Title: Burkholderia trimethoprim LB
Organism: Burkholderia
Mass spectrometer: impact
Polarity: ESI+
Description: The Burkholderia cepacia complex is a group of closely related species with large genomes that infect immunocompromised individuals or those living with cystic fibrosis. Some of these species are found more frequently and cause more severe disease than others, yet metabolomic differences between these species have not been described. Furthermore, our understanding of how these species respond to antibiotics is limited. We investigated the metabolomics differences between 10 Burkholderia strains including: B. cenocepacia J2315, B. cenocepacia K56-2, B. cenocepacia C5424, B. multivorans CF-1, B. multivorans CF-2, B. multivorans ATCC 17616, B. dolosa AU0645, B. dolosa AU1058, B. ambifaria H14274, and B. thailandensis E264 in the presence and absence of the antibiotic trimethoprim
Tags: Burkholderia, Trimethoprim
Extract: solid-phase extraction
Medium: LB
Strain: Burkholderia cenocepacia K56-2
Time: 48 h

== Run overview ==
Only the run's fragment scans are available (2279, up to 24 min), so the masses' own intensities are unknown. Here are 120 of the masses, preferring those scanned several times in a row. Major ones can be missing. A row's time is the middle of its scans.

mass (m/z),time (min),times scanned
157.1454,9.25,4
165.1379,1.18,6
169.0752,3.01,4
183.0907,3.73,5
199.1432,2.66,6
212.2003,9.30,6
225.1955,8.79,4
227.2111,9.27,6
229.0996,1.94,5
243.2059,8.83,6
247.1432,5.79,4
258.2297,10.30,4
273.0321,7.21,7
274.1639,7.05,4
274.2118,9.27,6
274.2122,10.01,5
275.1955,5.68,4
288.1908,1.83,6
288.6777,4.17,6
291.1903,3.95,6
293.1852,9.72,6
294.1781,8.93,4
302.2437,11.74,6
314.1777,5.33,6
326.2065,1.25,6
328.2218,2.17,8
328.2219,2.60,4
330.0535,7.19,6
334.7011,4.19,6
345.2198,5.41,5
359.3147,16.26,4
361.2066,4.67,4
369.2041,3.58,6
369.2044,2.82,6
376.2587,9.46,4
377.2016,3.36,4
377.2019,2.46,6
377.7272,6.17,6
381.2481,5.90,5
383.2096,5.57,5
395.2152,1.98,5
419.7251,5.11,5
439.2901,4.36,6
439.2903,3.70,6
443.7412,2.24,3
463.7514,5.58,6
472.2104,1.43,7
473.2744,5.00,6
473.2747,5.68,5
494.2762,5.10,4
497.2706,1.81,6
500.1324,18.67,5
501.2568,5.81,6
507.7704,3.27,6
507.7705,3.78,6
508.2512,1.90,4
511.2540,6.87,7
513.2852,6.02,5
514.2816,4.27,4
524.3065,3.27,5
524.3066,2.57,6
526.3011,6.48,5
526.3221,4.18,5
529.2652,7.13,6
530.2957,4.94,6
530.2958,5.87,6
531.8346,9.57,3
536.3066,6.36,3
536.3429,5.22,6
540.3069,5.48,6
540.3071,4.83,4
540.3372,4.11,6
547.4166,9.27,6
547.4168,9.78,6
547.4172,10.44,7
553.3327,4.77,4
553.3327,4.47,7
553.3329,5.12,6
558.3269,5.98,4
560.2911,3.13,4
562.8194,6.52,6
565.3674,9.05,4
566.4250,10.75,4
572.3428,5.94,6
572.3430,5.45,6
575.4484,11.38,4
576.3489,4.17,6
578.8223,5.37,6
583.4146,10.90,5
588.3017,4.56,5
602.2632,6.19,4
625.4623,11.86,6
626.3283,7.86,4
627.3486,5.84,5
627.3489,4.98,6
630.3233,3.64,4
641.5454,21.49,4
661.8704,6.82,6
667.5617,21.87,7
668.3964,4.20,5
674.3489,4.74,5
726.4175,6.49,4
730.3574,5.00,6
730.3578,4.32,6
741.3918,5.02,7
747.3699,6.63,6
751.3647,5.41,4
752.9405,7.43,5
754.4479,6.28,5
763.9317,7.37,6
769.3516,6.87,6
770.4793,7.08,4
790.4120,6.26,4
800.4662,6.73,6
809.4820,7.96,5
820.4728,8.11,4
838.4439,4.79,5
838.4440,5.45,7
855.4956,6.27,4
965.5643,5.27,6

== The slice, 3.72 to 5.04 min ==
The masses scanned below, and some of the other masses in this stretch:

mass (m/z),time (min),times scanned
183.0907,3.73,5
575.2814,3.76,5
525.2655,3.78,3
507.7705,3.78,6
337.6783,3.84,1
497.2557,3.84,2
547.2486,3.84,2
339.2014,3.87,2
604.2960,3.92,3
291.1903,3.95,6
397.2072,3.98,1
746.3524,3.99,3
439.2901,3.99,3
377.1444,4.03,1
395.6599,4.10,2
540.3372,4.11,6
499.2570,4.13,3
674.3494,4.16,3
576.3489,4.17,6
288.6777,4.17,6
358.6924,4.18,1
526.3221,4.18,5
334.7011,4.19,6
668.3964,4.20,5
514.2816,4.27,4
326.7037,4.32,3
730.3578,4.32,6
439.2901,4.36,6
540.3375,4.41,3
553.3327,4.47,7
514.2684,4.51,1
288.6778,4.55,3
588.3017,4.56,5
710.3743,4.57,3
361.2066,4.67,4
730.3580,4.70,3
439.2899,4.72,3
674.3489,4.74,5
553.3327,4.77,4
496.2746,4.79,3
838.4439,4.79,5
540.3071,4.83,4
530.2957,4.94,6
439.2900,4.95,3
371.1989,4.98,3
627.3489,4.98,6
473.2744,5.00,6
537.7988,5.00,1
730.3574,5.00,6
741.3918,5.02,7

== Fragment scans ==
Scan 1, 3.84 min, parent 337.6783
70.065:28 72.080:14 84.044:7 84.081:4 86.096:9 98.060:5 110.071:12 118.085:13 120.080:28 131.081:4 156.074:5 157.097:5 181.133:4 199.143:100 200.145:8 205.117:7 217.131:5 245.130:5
Fragments with one fitting formula: 120.080 C8H10N+, 118.085 C5H12NO2+, 110.071 C5H8N3+, 98.060 C5H8NO+, 86.096 C5H12N+, 84.044 C4H6NO+, 72.080 C4H10N+, 70.065 C4H8N+. Often a marker: 120.080 (phenylalanine immonium), 70.065 (proline immonium); isomers are possible.

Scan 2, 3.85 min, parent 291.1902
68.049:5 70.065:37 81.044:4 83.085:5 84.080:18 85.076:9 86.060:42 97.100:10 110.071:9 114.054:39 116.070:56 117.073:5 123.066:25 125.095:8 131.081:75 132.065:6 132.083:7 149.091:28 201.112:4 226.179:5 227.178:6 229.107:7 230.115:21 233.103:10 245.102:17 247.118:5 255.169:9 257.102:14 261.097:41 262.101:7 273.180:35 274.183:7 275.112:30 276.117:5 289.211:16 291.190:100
Likely formula C13H26N2O5 ([M+H]+, ion C13H27N2O5+). (p = 0.74).
Peaks: 68.049 = C4H6N+; 70.065 = C4H8N+; 81.044 = C4H5N2+; 83.085 = C6H11+; 84.080 = C5H10N+; 85.076 = C4H9N2+; 86.060 = C4H8NO+; 97.100 = C7H13+; 114.054 = C5H8NO2+; 116.070 = C5H10NO2+; 125.095 = C8H13O+; 131.081 = C5H11N2O2+; 132.065 = C5H10NO3+; 149.091 = C5H13N2O3+; 201.112 = C10H17O4+; 255.169 = C13H23N2O3+; 273.180 = C13H25N2O4+; 291.190 = C13H27N2O5+ precursor

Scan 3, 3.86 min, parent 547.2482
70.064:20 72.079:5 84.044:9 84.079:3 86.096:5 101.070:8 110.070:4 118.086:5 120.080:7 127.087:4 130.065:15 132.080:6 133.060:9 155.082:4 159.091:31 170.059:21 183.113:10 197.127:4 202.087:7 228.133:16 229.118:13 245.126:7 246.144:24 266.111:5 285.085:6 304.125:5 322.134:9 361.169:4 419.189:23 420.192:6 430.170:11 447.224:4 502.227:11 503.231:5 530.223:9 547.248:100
Likely formula C25H34N6O8 ([M+H]+, ion C25H35N6O8+). A better scan would help confirm this. (p = 0.78).
Ranked candidates for C25H34N6O8 [M+H]+: CC(C)C(NC(=O)C(CCC(N)=O)NC(=O)C(CC(=O)O)NC(=O)C(N)Cc1c[nH]c2ccccc12)C(=O)O (in silico) (0.16); other (0.84)
Peaks: 70.064 = C4H8N+; 84.044 = C4H6NO+; 86.096 = C5H12N+; 118.086 = C5H12NO2+; 120.080 = C8H10N+; 127.087 = C6H11N2O+; 130.065 = C9H8N+; 132.080 = C9H10N+; 133.060 = C4H9N2O3+; 155.082 = C7H11N2O2+; 159.091 = C10H11N2+; 170.059 = C11H8NO+; 183.113 = C9H15N2O2+; 197.127 = C10H17N2O2+; 228.133 = C10H18N3O3+; 246.144 = C10H20N3O4+; 304.125 = C10H18N5O6+; 361.169 = C14H25N4O7+; 430.170 = C20H24N5O6+; 502.227 = C24H32N5O7+; 530.223 = C25H32N5O8+; 547.248 = C25H35N6O8+ precursor

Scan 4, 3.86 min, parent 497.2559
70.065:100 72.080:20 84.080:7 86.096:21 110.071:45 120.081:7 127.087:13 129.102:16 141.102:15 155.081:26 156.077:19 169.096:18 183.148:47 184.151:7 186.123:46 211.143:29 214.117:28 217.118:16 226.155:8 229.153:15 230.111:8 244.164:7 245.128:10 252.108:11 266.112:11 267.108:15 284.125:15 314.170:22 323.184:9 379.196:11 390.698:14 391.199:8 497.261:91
Fragments with one fitting formula: 141.102 C7H13N2O+, 127.087 C6H11N2O+, 120.081 C8H10N+, 110.071 C5H8N3+, 86.096 C5H12N+, 84.080 C5H10N+, 72.080 C4H10N+, 70.065 C4H8N+. Often a marker: 110.071 (histidine immonium), 86.096 (leucine or isoleucine immonium), 70.065 (proline immonium); isomers are possible.

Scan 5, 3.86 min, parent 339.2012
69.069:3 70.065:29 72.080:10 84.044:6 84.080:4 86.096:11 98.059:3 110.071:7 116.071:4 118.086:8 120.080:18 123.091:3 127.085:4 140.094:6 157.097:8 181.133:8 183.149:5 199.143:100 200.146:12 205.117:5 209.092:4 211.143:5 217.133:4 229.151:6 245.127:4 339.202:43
Fragments with one fitting formula: 120.080 C8H10N+, 118.086 C5H12NO2+, 110.071 C5H8N3+, 86.096 C5H12N+, 84.044 C4H6NO+, 72.080 C4H10N+, 70.065 C4H8N+. Often a marker: 120.080 (phenylalanine immonium), 70.065 (proline immonium); isomers are possible. Tentative formulas, best first: C16H27N4O4+, score 0.24.

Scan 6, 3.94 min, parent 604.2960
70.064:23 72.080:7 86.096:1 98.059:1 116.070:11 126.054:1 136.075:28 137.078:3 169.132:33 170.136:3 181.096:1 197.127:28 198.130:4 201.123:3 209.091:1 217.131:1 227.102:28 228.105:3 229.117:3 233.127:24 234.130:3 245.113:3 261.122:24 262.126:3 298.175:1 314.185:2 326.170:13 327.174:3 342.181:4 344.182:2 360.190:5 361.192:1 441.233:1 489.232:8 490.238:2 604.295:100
Likely beta-casochemotide-1, CC(C)C(NC(=O)C1CCCN1C(=O)C(N)Cc1ccc(O)cc1)C(=O)NC(CCC(=O)O)C(=O)N1CCCC1C(=O)O or a close isomer (C29H41N5O9, [M+H]+). (p = 0.75). Likely class: Polypeptides.
Peaks: 70.064 = C4H8N+; 72.080 = C4H10N+; 98.059 = C5H8NO+; 116.070 = C5H10NO2+; 136.075 = C8H10NO+; 169.132 = C9H17N2O+; 197.127 = C10H17N2O2+; 201.123 = C9H17N2O3+; 227.102 = C10H15N2O4+; 229.117 = C10H17N2O4+; 233.127 = C13H17N2O2+; 245.113 = C10H17N2O5+; 261.122 = C14H17N2O3+; 314.185 = C18H24N3O2+; 326.170 = C15H24N3O5+; 342.181 = C19H24N3O3+; 360.190 = C19H26N3O4+; 489.232 = C24H33N4O7+; 604.295 = C29H42N5O9+ precursor

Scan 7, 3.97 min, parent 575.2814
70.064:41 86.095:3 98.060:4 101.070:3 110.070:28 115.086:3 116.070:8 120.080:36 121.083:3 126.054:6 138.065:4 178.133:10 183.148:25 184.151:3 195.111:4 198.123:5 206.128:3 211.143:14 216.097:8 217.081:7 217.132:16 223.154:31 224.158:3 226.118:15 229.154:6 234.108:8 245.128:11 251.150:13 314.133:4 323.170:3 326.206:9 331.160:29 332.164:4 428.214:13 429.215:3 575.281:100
Likely NC(=O)CCC(NC(=O)C1CCCN1C(=O)C1CCCN1C(=O)C(N)Cc1ccccc1)C(=O)NC(CO)C(=O)O or a close isomer (C27H38N6O8, [M+H]+). (p = 0.75). Likely class: Polypeptides.
Peaks: 70.064 = C4H8N+; 86.095 = C5H12N+; 98.060 = C5H8NO+; 101.070 = C4H9N2O+; 110.070 = C5H8N3+; 115.086 = C5H11N2O+; 116.070 = C5H10NO2+; 120.080 = C8H10N+; 126.054 = C6H8NO2+; 138.065 = C6H8N3O+; 178.133 = C10H16N3+; 183.148 = C10H19N2O+; 195.111 = C10H15N2O2+; 198.123 = C9H16N3O2+; 206.128 = C11H16N3O+; 211.143 = C11H19N2O2+; 216.097 = C8H14N3O4+; 217.132 = C13H17N2O+; 226.118 = C10H16N3O3+; 229.154 = C11H21N2O3+; 234.108 = C8H16N3O5+; 245.128 = C14H17N2O2+; 251.150 = C12H19N4O2+; 314.133 = C13H20N3O6+; 326.206 = C16H28N3O4+; 331.160 = C13H23N4O6+; 428.214 = C18H30N5O7+; 575.281 = C27H39N6O8+ precursor

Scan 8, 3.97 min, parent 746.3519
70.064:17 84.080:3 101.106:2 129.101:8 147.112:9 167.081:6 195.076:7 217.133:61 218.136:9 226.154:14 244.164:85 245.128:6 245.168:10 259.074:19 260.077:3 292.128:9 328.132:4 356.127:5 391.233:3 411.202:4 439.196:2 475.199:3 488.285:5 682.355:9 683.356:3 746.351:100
Likely formula C35H51N7O9S ([M+H]+, ion C35H52N7O9S+). (p = 0.88). Likely class: Polypeptides.
Ranked candidates for C35H51N7O9S [M+H]+: CS(=O)CCC(NC(=O)C1CCC(=O)N1)C(=O)N1CCCC1C(=O)NC(Cc1ccccc1)C(=O)N1CCCC1C(=O)NC(CCCCN)C(=O)O (in silico) (0.20); other (0.80)
Peaks: 70.064 = C4H8N+; 129.101 = C6H13N2O+; 147.112 = C6H15N2O2+; 167.081 = C8H11N2O2+; 195.076 = C9H11N2O3+; 217.133 = C13H17N2O+; 226.154 = C11H20N3O2+; 244.164 = C11H22N3O3+; 245.128 = C14H17N2O2+; 746.351 = C35H52N7O9S+ precursor

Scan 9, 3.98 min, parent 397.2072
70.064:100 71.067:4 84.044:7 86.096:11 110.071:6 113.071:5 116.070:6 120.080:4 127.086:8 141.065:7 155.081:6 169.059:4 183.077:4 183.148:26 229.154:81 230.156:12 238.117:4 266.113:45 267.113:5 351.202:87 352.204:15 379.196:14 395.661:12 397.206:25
Likely formula C18H28N4O6 ([M+H]+, ion C18H29N4O6+). (p = 0.88). Likely class: Polypeptides.
Ranked candidates for C18H28N4O6 [M+H]+: CCC(C)C(NC(=O)C1CCCN1C(=O)CNC(=O)C1CCC(=O)N1)C(=O)O (in silico) (0.11); CC(C)CC(NC(=O)C1CCCN1C(=O)CNC(=O)C1CCC(=O)N1)C(=O)O (in silico) (0.03); other (0.86)
Peaks: 70.064 = C4H8N+; 84.044 = C4H6NO+; 86.096 = C5H12N+; 110.071 = C5H8N3+; 113.071 = C5H9N2O+; 116.070 = C5H10NO2+; 120.080 = C8H10N+; 127.086 = C6H11N2O+; 141.065 = C6H9N2O2+; 155.081 = C7H11N2O2+; 169.059 = C7H9N2O3+; 183.077 = C8H11N2O3+; 183.148 = C10H19N2O+; 229.154 = C11H21N2O3+; 266.113 = C12H16N3O4+; 351.202 = C17H27N4O4+; 379.196 = C18H27N4O5+; 397.206 = C18H29N4O6+ precursor

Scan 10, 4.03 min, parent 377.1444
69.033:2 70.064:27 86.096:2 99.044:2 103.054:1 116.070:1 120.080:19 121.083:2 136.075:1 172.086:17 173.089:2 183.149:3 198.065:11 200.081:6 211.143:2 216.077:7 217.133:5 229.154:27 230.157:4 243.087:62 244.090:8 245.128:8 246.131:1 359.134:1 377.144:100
Likely Riboflavin, Cc1cc2nc3c(=O)[nH]c(=O)nc-3n(CC(O)C(O)C(O)CO)c2cc1C (C17H20N4O6, [M+H]+). (p = 0.82). Likely class: Pteridines and derivatives.
Ranked candidates for C17H20N4O6 [M+H]+: Riboflavin, Cc1cc2nc3c(=O)[nH]c(=O)nc-3n(CC(O)C(O)C(O)CO)c2cc1C (0.82); Cc1cc2nc3[nH]c(=O)n(CC(O)C(O)C(O)CO)c(=O)c3nc2cc1C (0.03); Cc1cccc2c1nc1c(=O)n(C)c(=O)nc-1n2CC(O)C(O)C(O)CO (0.03); other (0.12)
Peaks: 70.064 = C4H8N+; 120.080 = C8H10N+; 172.086 = C10H10N3+; 198.065 = C11H8N3O+; 200.081 = C11H10N3O+; 216.077 = C11H10N3O2+; 217.133 = C13H17N2O+; 243.087 = C12H11N4O2+ from *n1c2nc(=O)[nH]c(=O)c-2nc2cc(C)c(C)cc21; 245.128 = C14H17N2O2+; 377.144 = C17H21N4O6+ precursor

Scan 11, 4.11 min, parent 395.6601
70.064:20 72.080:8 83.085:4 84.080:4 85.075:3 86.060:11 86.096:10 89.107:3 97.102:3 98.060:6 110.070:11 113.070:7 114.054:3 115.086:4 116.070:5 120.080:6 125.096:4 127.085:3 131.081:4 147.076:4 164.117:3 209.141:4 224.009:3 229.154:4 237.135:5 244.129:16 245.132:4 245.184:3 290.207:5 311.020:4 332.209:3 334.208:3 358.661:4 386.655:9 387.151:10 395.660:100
Fragments with one fitting formula: 164.117 C9H14N3+, 147.076 C5H11N2O3+, 131.081 C5H11N2O2+, 125.096 C8H13O+, 120.080 C8H10N+, 116.070 C5H10NO2+, 115.086 C5H11N2O+, 114.054 C5H8NO2+, 113.070 C5H9N2O+, 110.070 C5H8N3+, 89.107 C4H13N2+, 86.096 C5H12N+, 86.060 C4H8NO+, 85.075 C4H9N2+, 84.080 C5H10N+, 83.085 C6H11+, 72.080 C4H10N+, 70.064 C4H8N+. Often a marker: 120.080 (phenylalanine immonium), 110.070 (histidine immonium), 86.096 (leucine or isoleucine immonium); isomers are possible.

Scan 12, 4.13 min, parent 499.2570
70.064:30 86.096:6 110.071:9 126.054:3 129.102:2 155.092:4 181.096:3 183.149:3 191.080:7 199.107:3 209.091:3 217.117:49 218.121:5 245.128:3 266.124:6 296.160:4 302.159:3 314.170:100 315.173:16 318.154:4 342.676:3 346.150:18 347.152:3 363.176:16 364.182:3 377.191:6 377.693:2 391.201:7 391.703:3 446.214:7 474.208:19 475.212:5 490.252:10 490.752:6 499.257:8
Fragments with one fitting formula: 110.071 C5H8N3+, 86.096 C5H12N+, 70.064 C4H8N+. Often a marker: 70.064 (proline immonium); isomers are possible.

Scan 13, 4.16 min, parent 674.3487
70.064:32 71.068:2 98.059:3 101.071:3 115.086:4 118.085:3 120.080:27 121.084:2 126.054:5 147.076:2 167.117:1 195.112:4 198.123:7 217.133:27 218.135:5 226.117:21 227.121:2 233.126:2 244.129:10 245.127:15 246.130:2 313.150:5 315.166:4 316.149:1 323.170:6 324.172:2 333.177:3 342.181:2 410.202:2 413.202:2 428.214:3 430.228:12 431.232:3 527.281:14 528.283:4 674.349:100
Likely CC(C)C(NC(=O)C(CO)NC(=O)C(CCC(N)=O)NC(=O)C1CCCN1C(=O)C1CCCN1C(=O)C(N)Cc1ccccc1)C(=O)O or a close isomer (C32H47N7O9, [M+H]+). (p = 0.77). Likely class: Polypeptides.
Peaks: 70.064 = C4H8N+; 98.059 = C5H8NO+; 101.071 = C4H9N2O+; 115.086 = C5H11N2O+; 118.085 = C5H12NO2+; 120.080 = C8H10N+; 126.054 = C6H8NO2+; 147.076 = C5H11N2O3+; 167.117 = C9H15N2O+; 195.112 = C10H15N2O2+; 198.123 = C9H16N3O2+; 217.133 = C13H17N2O+; 226.117 = C10H16N3O3+; 245.127 = C14H17N2O2+; 313.150 = C13H21N4O5+; 333.177 = C13H25N4O6+; 342.181 = C19H24N3O3+; 410.202 = C18H28N5O6+; 413.202 = C18H29N4O7+; 428.214 = C18H30N5O7+; 430.228 = C18H32N5O7+; 527.281 = C23H39N6O8+; 674.349 = C32H48N7O9+ precursor

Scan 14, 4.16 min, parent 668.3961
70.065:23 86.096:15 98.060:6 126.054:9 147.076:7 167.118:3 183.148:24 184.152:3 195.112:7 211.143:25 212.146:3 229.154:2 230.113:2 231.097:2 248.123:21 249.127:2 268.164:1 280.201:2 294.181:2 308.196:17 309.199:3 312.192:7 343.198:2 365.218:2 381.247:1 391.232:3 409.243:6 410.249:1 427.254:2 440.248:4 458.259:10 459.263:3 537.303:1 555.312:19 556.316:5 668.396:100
Tentatively CCC(C)C(N)C(=O)N1CCCC1C(=O)N1CCCC1C(=O)NC(CC(C)C)C(=O)NC(C(=O)NC(CCC(N)=O)C(=O)O)C(C)O or a related isomer (C31H53N7O9, [M+H]+). (p = 0.52). Likely class: Polypeptides.
Ranked candidates for C31H53N7O9 [M+H]+: CCC(C)C(N)C(=O)N1CCCC1C(=O)N1CCCC1C(=O)NC(CC(C)C)C(=O)NC(C(=O)NC(CCC(N)=O)C(=O)O)C(C)O (0.19); other (0.81)
Peaks: 70.065 = C4H8N+; 86.096 = C5H12N+; 98.060 = C5H8NO+; 126.054 = C6H8NO2+; 147.076 = C5H11N2O3+; 167.118 = C9H15N2O+; 183.148 = C10H19N2O+; 195.112 = C10H15N2O2+; 211.143 = C11H19N2O2+; 229.154 = C11H21N2O3+; 248.123 = C9H18N3O5+; 268.164 = C13H22N3O3+; 280.201 = C15H26N3O2+; 294.181 = C15H24N3O3+; 308.196 = C16H26N3O3+; 365.218 = C18H29N4O4+; 427.254 = C20H35N4O6+; 440.248 = C20H34N5O6+; 458.259 = C20H36N5O7+; 555.312 = C25H43N6O8+; 668.396 = C31H54N7O9+ precursor

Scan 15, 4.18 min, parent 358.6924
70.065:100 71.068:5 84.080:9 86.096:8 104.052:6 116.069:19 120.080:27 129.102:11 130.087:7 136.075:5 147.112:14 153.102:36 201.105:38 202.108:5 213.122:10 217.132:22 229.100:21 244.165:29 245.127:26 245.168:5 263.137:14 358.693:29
Fragments with one fitting formula: 147.112 C6H15N2O2+, 129.102 C6H13N2O+, 120.080 C8H10N+, 116.069 C5H10NO2+, 86.096 C5H12N+, 84.080 C5H10N+, 70.065 C4H8N+. Often a marker: 120.080 (phenylalanine immonium), 70.065 (proline immonium); isomers are possible.

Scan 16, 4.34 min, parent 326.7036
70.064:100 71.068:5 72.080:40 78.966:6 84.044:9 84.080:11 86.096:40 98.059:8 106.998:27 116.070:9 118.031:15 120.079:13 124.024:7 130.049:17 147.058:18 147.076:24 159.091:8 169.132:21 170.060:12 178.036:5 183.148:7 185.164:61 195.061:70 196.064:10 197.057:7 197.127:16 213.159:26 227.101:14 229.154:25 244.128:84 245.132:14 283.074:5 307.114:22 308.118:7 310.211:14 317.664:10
Fragments with one fitting formula: 116.070 C5H10NO2+, 86.096 C5H12N+, 84.080 C5H10N+, 84.044 C4H6NO+, 72.080 C4H10N+, 70.064 C4H8N+. Often a marker: 86.096 (leucine or isoleucine immonium), 70.064 (proline immonium); isomers are possible.

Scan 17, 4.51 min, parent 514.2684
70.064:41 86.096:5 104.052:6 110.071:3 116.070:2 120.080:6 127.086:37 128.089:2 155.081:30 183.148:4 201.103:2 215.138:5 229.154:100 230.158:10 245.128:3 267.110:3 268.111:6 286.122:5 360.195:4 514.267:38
Fragments with one fitting formula: 120.080 C8H10N+, 70.064 C4H8N+. Often a marker: 70.064 (proline immonium); isomers are possible.

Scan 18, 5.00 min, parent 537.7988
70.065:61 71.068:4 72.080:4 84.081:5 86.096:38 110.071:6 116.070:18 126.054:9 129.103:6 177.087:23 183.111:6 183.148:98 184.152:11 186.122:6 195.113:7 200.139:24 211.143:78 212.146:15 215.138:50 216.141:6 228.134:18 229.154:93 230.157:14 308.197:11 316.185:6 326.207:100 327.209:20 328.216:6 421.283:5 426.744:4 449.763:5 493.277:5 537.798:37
Fragments with one fitting formula: 116.070 C5H10NO2+, 110.071 C5H8N3+, 86.096 C5H12N+, 84.081 C5H10N+, 70.065 C4H8N+. Often a marker: 86.096 (leucine or isoleucine immonium), 70.065 (proline immonium); isomers are possible.

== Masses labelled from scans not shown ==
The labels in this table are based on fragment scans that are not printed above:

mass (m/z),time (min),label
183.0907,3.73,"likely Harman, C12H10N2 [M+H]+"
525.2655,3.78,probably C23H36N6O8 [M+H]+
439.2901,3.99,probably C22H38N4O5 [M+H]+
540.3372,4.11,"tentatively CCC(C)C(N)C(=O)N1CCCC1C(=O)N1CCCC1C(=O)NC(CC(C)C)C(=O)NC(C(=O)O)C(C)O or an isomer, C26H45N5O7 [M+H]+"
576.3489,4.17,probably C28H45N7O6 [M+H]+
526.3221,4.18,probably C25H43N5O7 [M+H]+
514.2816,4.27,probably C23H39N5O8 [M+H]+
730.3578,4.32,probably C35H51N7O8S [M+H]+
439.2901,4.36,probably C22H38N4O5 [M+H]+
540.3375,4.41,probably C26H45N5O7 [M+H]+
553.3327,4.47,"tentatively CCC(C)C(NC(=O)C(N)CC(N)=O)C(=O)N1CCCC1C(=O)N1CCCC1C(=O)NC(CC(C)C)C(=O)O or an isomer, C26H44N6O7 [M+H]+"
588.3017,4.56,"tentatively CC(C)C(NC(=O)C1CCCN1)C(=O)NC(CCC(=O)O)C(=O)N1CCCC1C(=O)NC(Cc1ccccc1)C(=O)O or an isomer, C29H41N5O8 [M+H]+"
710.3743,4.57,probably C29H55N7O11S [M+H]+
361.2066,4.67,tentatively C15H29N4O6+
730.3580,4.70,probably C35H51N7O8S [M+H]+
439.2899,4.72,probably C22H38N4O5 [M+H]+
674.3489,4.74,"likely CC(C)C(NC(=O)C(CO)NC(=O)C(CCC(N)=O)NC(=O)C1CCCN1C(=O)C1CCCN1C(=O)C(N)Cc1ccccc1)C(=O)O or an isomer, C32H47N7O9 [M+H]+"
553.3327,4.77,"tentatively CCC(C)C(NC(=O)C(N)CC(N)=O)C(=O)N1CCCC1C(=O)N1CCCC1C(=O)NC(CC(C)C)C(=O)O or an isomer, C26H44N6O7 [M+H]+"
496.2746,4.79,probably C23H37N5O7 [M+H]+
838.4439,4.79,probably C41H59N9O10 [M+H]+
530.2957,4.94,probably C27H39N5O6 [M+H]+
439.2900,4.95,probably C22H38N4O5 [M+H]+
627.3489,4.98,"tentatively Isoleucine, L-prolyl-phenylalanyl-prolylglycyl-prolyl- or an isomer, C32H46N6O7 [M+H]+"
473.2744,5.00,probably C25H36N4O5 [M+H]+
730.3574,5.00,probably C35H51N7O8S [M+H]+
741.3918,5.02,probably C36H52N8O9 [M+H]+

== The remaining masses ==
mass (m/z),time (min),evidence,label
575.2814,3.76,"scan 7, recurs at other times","likely NC(=O)CCC(NC(=O)C1CCCN1C(=O)C1CCCN1C(=O)C(N)Cc1ccccc1)C(=O)NC(CO)C(=O)O or an isomer, C27H38N6O8 [M+H]+ (perhaps background, or a peak's tail)"
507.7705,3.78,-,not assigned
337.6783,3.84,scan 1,not assigned
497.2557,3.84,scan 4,not assigned
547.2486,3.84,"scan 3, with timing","probably C25H34N6O8 [M+H]+, though it may just be [M+Na]+ of the molecule that gives 525.2655 (C23H36N6O8)"
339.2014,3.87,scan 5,not assigned
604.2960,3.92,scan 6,"likely beta-casochemotide-1 or an isomer, C29H41N5O9 [M+H]+"
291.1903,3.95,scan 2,probably C13H26N2O5 [M+H]+
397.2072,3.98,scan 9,probably C18H28N4O6 [M+H]+
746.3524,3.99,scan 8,probably C35H51N7O9S [M+H]+
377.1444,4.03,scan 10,"likely Riboflavin, C17H20N4O6 [M+H]+"
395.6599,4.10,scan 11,not assigned
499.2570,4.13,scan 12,not assigned
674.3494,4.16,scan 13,"likely CC(C)C(NC(=O)C(CO)NC(=O)C(CCC(N)=O)NC(=O)C1CCCN1C(=O)C1CCCN1C(=O)C(N)Cc1ccccc1)C(=O)O or an isomer, C32H47N7O9 [M+H]+"
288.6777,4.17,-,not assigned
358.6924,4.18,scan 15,not assigned
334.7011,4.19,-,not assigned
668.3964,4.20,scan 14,"tentatively CCC(C)C(N)C(=O)N1CCCC1C(=O)N1CCCC1C(=O)NC(CC(C)C)C(=O)NC(C(=O)NC(CCC(N)=O)C(=O)O)C(C)O or an isomer, C31H53N7O9 [M+H]+"
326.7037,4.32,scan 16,not assigned
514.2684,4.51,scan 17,not assigned
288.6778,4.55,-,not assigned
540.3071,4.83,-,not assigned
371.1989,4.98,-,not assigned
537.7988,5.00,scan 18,not assigned